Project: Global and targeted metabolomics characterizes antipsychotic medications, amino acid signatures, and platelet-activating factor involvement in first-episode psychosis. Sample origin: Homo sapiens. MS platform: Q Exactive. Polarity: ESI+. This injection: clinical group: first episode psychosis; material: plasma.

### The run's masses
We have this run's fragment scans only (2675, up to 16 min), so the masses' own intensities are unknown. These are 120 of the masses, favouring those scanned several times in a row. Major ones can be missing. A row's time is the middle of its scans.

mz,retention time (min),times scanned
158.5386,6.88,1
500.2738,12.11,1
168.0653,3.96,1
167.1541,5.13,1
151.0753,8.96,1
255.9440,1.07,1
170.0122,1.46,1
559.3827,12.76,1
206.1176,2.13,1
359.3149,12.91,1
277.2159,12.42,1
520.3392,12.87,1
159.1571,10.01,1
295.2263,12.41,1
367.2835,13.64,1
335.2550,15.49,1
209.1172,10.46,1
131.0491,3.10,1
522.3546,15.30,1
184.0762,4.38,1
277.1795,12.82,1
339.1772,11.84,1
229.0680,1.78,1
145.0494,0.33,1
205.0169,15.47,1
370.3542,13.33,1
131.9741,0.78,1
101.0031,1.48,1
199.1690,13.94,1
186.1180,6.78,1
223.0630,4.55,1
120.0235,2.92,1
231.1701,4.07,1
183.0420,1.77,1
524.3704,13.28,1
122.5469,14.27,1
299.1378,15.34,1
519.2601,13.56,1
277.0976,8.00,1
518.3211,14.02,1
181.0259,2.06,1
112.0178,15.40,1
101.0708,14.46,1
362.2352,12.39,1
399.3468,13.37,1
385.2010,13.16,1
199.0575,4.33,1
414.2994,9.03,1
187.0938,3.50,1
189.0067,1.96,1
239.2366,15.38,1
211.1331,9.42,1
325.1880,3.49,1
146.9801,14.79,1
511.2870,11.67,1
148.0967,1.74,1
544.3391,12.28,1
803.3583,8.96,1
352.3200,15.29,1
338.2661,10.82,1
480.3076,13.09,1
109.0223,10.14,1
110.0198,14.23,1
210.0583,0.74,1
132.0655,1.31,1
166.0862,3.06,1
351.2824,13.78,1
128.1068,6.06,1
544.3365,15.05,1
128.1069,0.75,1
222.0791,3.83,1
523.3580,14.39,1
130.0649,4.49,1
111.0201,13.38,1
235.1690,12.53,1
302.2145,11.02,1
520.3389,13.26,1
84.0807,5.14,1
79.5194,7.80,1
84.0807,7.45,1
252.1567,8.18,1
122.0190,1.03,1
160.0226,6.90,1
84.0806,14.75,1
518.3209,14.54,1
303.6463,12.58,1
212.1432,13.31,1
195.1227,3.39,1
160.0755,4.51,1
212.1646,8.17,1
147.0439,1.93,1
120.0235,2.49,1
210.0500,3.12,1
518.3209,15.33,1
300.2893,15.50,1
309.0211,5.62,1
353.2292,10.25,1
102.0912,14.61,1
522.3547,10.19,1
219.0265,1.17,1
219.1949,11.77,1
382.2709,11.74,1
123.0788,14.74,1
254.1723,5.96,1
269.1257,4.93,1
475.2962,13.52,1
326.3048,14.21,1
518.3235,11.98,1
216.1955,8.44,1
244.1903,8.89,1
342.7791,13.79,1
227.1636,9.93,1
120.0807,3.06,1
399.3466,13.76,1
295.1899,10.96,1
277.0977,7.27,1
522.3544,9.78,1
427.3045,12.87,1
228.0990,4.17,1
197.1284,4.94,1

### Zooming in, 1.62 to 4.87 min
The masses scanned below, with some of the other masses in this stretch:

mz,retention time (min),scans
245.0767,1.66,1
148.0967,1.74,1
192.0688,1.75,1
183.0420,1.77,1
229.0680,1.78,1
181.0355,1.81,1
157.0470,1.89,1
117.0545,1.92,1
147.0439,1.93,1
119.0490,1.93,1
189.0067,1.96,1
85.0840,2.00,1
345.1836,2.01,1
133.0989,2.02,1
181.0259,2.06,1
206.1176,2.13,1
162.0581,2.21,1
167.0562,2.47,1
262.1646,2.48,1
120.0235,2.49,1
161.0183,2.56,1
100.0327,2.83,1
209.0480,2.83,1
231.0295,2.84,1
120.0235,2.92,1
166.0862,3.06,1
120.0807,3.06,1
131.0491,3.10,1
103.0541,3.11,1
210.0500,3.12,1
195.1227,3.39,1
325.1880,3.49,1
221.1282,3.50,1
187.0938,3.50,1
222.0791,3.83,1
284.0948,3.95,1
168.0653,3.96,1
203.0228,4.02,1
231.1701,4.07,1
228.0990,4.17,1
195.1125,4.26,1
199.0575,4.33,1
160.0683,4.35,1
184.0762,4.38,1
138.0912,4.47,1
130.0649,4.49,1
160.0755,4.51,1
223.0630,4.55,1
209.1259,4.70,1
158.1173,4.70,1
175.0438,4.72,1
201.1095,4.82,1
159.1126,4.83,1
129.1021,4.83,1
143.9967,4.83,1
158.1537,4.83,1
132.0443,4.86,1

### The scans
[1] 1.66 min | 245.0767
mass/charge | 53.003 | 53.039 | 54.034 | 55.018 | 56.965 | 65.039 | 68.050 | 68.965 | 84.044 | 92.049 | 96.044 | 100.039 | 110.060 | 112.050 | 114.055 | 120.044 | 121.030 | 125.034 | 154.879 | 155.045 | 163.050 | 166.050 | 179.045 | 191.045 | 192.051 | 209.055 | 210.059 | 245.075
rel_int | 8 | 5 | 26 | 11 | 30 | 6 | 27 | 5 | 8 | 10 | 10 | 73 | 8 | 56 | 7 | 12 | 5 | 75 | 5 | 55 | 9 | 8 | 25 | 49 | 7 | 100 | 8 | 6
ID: [M+H]+ of C9H12N2O6. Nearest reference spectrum Pseudouridine, OCC1OC(c2cnc(O)nc2O)C(O)C1O; the fit is partial, so an isomer is as likely.
Peak assignments: 245.075: C9H13N2O6+ precursor; 209.055: C9H9N2O4+ (loss of 2 H2O); 191.045: C9H7N2O3+ (loss of 3 H2O); 179.045: C8H7N2O3+; 166.050: C8H8NO3+ (loss of CH5NO3); 163.050: C8H7N2O2+; 155.045: C6H7N2O3+ (loss of C3H6O3); 125.034: C5H5N2O2+ (loss of C4H8O4); 120.044: C7H6NO+ (loss of C2H7NO5); 110.060: C6H8NO+ (loss of C3H5NO5); 100.039: C4H6NO2+ (loss of C5H7NO4); 96.044: C5H6NO+ (loss of C4H7NO5); 92.049: C6H6N+ (loss of C3H7NO6); 84.044: C4H6NO+ (loss of C5H7NO5); 55.018: C3H3O+ (loss of C6H10N2O5)

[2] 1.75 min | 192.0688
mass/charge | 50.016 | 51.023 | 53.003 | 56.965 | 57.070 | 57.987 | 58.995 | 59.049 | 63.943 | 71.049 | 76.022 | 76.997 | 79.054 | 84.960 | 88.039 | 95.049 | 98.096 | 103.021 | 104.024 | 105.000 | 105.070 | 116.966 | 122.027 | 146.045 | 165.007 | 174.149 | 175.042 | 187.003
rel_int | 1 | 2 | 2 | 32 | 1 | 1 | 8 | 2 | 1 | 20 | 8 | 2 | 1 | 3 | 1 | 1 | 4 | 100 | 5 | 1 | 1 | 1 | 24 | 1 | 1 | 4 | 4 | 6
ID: Likely formula C7H13NO3S ([M+H]+, ion C7H14NO3S+). Likely class: Carboxylic acids and derivatives.
Structure candidates for C7H13NO3S [M+H]+, most likely first: CC(=O)CCSCC(N)C(=O)O (in silico) 20%; NC(CSCC=CCO)C(=O)O (in silico) 3%; something else 77%
Peak assignments: 122.027: C3H8NO2S+ (loss of C4H6O); 103.021: C4H7OS+ (loss of C3H7NO2); 76.022: C2H6NS+ (loss of C5H8O3); 71.049: C4H7O+ (loss of C3H7NO2S); 58.995: C2H3S+ (loss of C5H11NO3)

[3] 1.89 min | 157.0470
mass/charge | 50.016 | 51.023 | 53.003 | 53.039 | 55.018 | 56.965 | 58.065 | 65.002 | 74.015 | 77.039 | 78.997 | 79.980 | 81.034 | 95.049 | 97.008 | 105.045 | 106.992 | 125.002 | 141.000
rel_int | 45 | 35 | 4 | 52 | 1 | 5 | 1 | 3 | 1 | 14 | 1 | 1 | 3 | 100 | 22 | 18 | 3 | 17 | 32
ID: Fragments with one fitting formula: 105.045 C6H5N2+. Formula: undetermined. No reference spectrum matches.

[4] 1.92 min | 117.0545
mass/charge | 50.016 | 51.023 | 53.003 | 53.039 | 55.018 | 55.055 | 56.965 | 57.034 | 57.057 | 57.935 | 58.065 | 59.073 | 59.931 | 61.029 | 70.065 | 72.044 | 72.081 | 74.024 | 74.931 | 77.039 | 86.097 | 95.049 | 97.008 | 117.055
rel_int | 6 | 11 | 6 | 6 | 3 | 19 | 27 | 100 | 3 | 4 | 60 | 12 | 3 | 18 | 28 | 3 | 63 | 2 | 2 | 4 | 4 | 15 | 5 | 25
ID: Losses from the precursor: C2H4O2 to 57.034. Fragments with one fitting formula: 61.029 C2H5O2+, 57.034 C3H5O+, 55.055 C4H7+, 53.039 C4H5+, 51.023 C4H3+. Formula: undetermined. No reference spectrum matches.

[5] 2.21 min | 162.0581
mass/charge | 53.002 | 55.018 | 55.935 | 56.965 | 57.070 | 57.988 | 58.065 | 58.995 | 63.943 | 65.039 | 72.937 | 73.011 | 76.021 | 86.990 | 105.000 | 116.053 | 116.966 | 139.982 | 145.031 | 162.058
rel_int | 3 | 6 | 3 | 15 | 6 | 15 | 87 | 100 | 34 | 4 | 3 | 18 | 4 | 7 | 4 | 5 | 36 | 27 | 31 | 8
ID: Likely formula C6H11NO2S ([M+H]+, ion C6H12NO2S+).
Peak assignments: 162.058: C6H12NO2S+ precursor; 145.031: C6H9O2S+ (loss of NH3); 116.053: C5H10NS+ (loss of CH2O2); 105.000: C3H5O2S+ (loss of C3H7N); 86.990: C3H3OS+ (loss of C3H9NO); 73.011: C3H5S+ (loss of C3H7NO2); 58.995: C2H3S+ (loss of C4H9NO2); 58.065: C3H8N+ (loss of C3H4O2S); 57.070: C4H9+ (loss of C2H3NO2S); 55.018: C3H3O+ (loss of C3H9NOS)

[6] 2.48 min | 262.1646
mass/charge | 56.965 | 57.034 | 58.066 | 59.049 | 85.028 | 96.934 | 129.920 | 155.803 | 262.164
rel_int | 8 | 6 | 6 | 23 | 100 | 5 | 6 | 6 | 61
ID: The ion is C12H24NO5+.
Peak assignments: 262.164: C12H24NO5+ precursor; 85.028: C4H5O2+ (loss of C8H19NO3); 59.049: C3H7O+; 58.066: C3H8N+; 57.034: C3H5O+

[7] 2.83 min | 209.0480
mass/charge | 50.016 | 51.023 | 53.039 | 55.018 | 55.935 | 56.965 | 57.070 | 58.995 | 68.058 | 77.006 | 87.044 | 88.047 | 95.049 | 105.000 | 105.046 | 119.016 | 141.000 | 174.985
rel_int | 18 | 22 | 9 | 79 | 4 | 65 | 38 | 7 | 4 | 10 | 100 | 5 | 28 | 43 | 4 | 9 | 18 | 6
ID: Ion formula probably C7H13O5S+. This spectrum alone may not be enough to confirm it.
Structure candidates for C7H12O5S [M+H]+, most likely first: COC(=O)CCS(=O)CCC(=O)O (in silico) 12%; something else 88%
Peak assignments: 141.000: C6H5O2S+; 119.016: C4H7O2S+ (loss of C3H6O3); 105.000: C3H5O2S+ (loss of C4H8O3); 95.049: C6H7O+; 87.044: C4H7O2+ (loss of C3H6O3S); 77.006: C2H5OS+ (loss of C5H8O4); 58.995: C2H3S+ (loss of C5H10O5); 57.070: C4H9+ (loss of C3H4O5S); 55.018: C3H3O+ (loss of C4H10O4S); 53.039: C4H5+ (loss of C3H8O5S); 51.023: C4H3+; 50.016: C4H2+•

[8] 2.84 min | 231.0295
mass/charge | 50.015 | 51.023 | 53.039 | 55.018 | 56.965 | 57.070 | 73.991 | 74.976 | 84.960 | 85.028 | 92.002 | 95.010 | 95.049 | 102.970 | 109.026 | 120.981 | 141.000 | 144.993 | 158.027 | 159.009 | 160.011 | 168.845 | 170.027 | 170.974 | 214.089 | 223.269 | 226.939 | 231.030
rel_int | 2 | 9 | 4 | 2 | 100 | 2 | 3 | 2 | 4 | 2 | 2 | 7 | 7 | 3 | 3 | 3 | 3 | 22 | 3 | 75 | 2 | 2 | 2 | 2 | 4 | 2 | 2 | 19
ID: Fragments with one fitting formula: 51.023 C4H3+. Formula: undetermined. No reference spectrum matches.

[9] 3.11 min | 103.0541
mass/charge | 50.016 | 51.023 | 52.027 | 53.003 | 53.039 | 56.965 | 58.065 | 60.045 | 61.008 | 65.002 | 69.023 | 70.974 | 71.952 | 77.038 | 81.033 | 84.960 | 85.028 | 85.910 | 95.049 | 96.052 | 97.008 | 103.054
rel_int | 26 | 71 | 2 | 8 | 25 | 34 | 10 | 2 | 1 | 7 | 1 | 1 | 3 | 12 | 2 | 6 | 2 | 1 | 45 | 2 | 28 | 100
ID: The ion is C8H7+.
Peak assignments: 103.054: C8H7+ precursor; 77.038: C6H5+ (loss of C2H2); 53.039: C4H5+ (loss of C4H2); 51.023: C4H3+ (loss of C4H4); 50.016: C4H2+•

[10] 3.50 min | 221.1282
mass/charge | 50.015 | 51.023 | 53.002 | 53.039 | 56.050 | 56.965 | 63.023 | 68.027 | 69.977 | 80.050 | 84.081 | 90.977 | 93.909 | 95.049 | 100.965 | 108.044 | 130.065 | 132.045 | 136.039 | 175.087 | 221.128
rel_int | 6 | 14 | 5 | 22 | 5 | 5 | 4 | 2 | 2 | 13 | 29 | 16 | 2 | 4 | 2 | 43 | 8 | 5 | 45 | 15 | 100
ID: Likely formula C12H16N2O2 ([M+H]+, ion C12H17N2O2+).
Structure candidates for C12H16N2O2 [M+H]+, most likely first: 4-(piperidin-1-ylamino)benzoic acid, O=C(O)c1ccc(NN2CCCCC2)cc1 6%; 1-[(2-nitrophenyl)methyl]piperidine, O=[N+]([O-])c1ccccc1CN1CCCCC1 5%; something else 89%
Peak assignments: 221.128: C12H17N2O2+ precursor; 175.087: C10H11N2O+ (loss of C2H6O); 136.039: C7H6NO2+ (loss of C5H11N); 132.045: C8H6NO+ (loss of C4H11NO); 130.065: C9H8N+ (loss of C3H9NO2); 108.044: C6H6NO+ (loss of C6H11NO); 95.049: C6H7O+ (loss of C6H10N2O); 84.081: C5H10N+ (loss of C7H7NO2); 80.050: C5H6N+ (loss of C7H11NO2); 63.023: C5H3+ (loss of C7H14N2O2); 56.050: C3H6N+ (loss of C9H11NO2); 53.039: C4H5+ (loss of C8H12N2O2); 53.002: C3HO+ (loss of C9H16N2O); 51.023: C4H3+ (loss of C8H14N2O2); 50.015: C4H2+•

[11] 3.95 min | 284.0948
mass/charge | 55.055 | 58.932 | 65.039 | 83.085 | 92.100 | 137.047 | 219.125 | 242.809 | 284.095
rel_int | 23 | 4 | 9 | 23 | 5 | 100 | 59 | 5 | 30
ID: Tentative formulas, best first: C13H18NO4S+ 0.81. If right, neutral C13H17NO4S, [M+H]+. If C13H18NO4S+: fragment formulas: 83.085 C6H11+, 65.039 C5H5+, 55.055 C4H7+. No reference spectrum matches.

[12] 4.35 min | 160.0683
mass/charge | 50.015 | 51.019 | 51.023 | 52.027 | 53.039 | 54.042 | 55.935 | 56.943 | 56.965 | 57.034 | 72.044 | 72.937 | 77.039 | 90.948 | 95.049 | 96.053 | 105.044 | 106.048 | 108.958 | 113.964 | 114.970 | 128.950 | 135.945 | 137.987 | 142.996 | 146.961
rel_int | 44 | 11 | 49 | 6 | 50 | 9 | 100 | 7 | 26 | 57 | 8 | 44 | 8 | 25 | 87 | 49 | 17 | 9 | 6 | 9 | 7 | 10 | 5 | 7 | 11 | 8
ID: Likely formula C7H10O4 ([M+H]+, ion C7H11O4+). What was isolated is the M+1 isotope of that ion.

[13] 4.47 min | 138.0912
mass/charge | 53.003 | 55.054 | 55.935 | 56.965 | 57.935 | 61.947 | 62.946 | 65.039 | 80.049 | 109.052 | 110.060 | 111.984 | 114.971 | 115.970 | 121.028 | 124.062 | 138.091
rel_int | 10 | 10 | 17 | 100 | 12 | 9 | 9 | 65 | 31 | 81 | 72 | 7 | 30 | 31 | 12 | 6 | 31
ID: The ion is C8H12NO+. This scan alone may not settle the call.
Peak assignments: 138.091: C8H12NO+ precursor; 110.060: C6H8NO+ (loss of C2H4); 109.052: C6H7NO+•; 80.049: C5H6N+ (loss of C3H6O); 65.039: C5H5+ (loss of C3H7NO); 55.054: C4H7+ (loss of C4H5NO); 53.003: C3HO+ (loss of C5H11N)

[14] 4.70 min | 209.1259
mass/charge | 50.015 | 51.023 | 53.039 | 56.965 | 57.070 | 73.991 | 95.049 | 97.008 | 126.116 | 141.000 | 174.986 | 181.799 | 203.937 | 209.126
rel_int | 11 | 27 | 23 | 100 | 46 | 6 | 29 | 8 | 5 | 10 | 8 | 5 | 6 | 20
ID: Fragments with one fitting formula: 57.070 C4H9+, 53.039 C4H5+. Formula: undetermined. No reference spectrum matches.

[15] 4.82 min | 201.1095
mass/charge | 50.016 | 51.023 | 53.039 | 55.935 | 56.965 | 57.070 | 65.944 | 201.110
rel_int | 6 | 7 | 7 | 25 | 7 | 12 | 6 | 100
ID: Reads as inorganic or metal-containing ion. This scan alone may not settle the call.

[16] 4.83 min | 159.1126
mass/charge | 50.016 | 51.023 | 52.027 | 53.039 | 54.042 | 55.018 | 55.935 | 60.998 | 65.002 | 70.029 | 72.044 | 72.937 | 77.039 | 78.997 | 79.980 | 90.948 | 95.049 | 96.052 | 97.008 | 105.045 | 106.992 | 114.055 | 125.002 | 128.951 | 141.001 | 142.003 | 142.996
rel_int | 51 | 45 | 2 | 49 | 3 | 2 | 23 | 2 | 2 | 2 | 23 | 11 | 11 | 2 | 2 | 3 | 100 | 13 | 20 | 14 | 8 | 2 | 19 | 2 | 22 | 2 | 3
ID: Ion formula probably C7H15N2O2+.
Peak assignments: 95.049: C6H7O+; 77.039: C6H5+; 72.044: C3H6NO+ (loss of C4H9NO); 53.039: C4H5+ (loss of C3H10N2O2); 51.023: C4H3+; 50.016: C4H2+•

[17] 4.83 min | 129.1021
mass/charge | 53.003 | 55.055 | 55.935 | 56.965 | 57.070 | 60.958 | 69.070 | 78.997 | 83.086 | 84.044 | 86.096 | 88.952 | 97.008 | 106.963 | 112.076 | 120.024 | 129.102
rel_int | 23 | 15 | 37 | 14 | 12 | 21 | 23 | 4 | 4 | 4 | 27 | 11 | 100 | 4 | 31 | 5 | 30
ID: Likely formula C6H12N2O ([M+H]+, ion C6H13N2O+). Much of the strong signal is not assigned to this ion.

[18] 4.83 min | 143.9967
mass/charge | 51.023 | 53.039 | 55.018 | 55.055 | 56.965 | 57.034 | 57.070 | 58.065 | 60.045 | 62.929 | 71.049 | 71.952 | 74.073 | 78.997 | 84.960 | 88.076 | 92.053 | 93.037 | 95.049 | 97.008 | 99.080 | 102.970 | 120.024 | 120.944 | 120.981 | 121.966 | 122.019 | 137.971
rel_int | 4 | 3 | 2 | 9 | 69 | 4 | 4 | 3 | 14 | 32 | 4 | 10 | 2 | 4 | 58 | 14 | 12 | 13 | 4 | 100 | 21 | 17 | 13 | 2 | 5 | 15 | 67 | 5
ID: Formula: undetermined. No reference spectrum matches.

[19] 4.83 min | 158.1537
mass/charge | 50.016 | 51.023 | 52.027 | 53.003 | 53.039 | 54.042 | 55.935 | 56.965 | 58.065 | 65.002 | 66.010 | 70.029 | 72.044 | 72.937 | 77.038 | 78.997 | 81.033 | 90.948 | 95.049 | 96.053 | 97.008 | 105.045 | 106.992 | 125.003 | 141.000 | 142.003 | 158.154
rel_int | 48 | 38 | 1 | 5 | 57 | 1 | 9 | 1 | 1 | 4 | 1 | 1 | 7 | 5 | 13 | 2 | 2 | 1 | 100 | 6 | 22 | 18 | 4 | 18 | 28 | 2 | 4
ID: Ion formula probably C9H20NO+. This spectrum alone may not be enough to confirm it. Much of the strong signal is not assigned to this ion.

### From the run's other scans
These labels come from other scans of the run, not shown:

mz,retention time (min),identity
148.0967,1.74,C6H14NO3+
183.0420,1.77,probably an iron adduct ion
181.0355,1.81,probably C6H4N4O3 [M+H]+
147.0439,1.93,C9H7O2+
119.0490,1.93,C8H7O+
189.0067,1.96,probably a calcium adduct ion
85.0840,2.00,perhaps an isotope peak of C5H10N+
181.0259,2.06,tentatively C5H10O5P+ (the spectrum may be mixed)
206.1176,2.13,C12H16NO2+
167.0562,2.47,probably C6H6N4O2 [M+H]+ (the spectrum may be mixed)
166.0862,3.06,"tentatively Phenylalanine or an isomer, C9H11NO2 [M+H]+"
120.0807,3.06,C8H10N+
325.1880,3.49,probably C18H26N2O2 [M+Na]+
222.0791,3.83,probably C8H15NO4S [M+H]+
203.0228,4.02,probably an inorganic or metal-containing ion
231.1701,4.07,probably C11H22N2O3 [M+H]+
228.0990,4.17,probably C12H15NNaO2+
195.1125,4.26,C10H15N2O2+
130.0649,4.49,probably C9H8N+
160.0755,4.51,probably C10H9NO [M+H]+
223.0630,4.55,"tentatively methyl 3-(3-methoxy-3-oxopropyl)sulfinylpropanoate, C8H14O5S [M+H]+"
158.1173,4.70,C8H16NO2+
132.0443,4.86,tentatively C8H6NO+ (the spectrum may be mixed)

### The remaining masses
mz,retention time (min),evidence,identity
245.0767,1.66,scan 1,"tentatively Pseudouridine or an isomer, C9H12N2O6 [M+H]+"
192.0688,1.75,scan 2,probably C7H13NO3S [M+H]+
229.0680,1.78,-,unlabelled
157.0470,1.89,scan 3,unlabelled
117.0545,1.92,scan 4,unlabelled
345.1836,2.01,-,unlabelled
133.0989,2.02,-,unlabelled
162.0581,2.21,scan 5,probably C6H11NO2S [M+H]+
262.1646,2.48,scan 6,C12H24NO5+
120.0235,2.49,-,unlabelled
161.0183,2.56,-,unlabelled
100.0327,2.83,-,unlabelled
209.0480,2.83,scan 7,tentatively C7H13O5S+
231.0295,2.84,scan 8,unlabelled
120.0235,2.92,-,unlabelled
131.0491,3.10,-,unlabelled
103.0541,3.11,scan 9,C8H7+
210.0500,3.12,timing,probably [M+2Na-H]+ of the molecule that gives 166.0862 (tentatively Phenylalanine or an isomer)
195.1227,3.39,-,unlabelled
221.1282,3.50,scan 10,probably C12H16N2O2 [M+H]+
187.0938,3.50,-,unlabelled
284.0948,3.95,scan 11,unlabelled
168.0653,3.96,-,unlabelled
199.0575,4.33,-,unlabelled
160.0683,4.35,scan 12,perhaps an isotope peak of C7H11O4+
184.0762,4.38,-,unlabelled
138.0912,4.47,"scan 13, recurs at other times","probably C8H12NO+ (perhaps background, or a peak's tail)"
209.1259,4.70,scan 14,unlabelled
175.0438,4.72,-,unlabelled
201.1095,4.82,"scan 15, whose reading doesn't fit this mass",unlabelled
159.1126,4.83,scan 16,tentatively C7H15N2O2+
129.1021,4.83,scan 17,probably C6H12N2O [M+H]+ (the spectrum may be mixed)
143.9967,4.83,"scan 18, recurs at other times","unlabelled (perhaps background, or a peak's tail)"
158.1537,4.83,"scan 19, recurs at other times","tentatively C9H20NO+ (the spectrum may be mixed) (perhaps background, or a peak's tail)"

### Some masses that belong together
- At 3.06 min, 2 masses probably come from one molecule, tentatively Phenylalanine or an isomer (C9H11NO2): 166.0862 [M+H]+ and 210.0500 [M+2Na-H]+.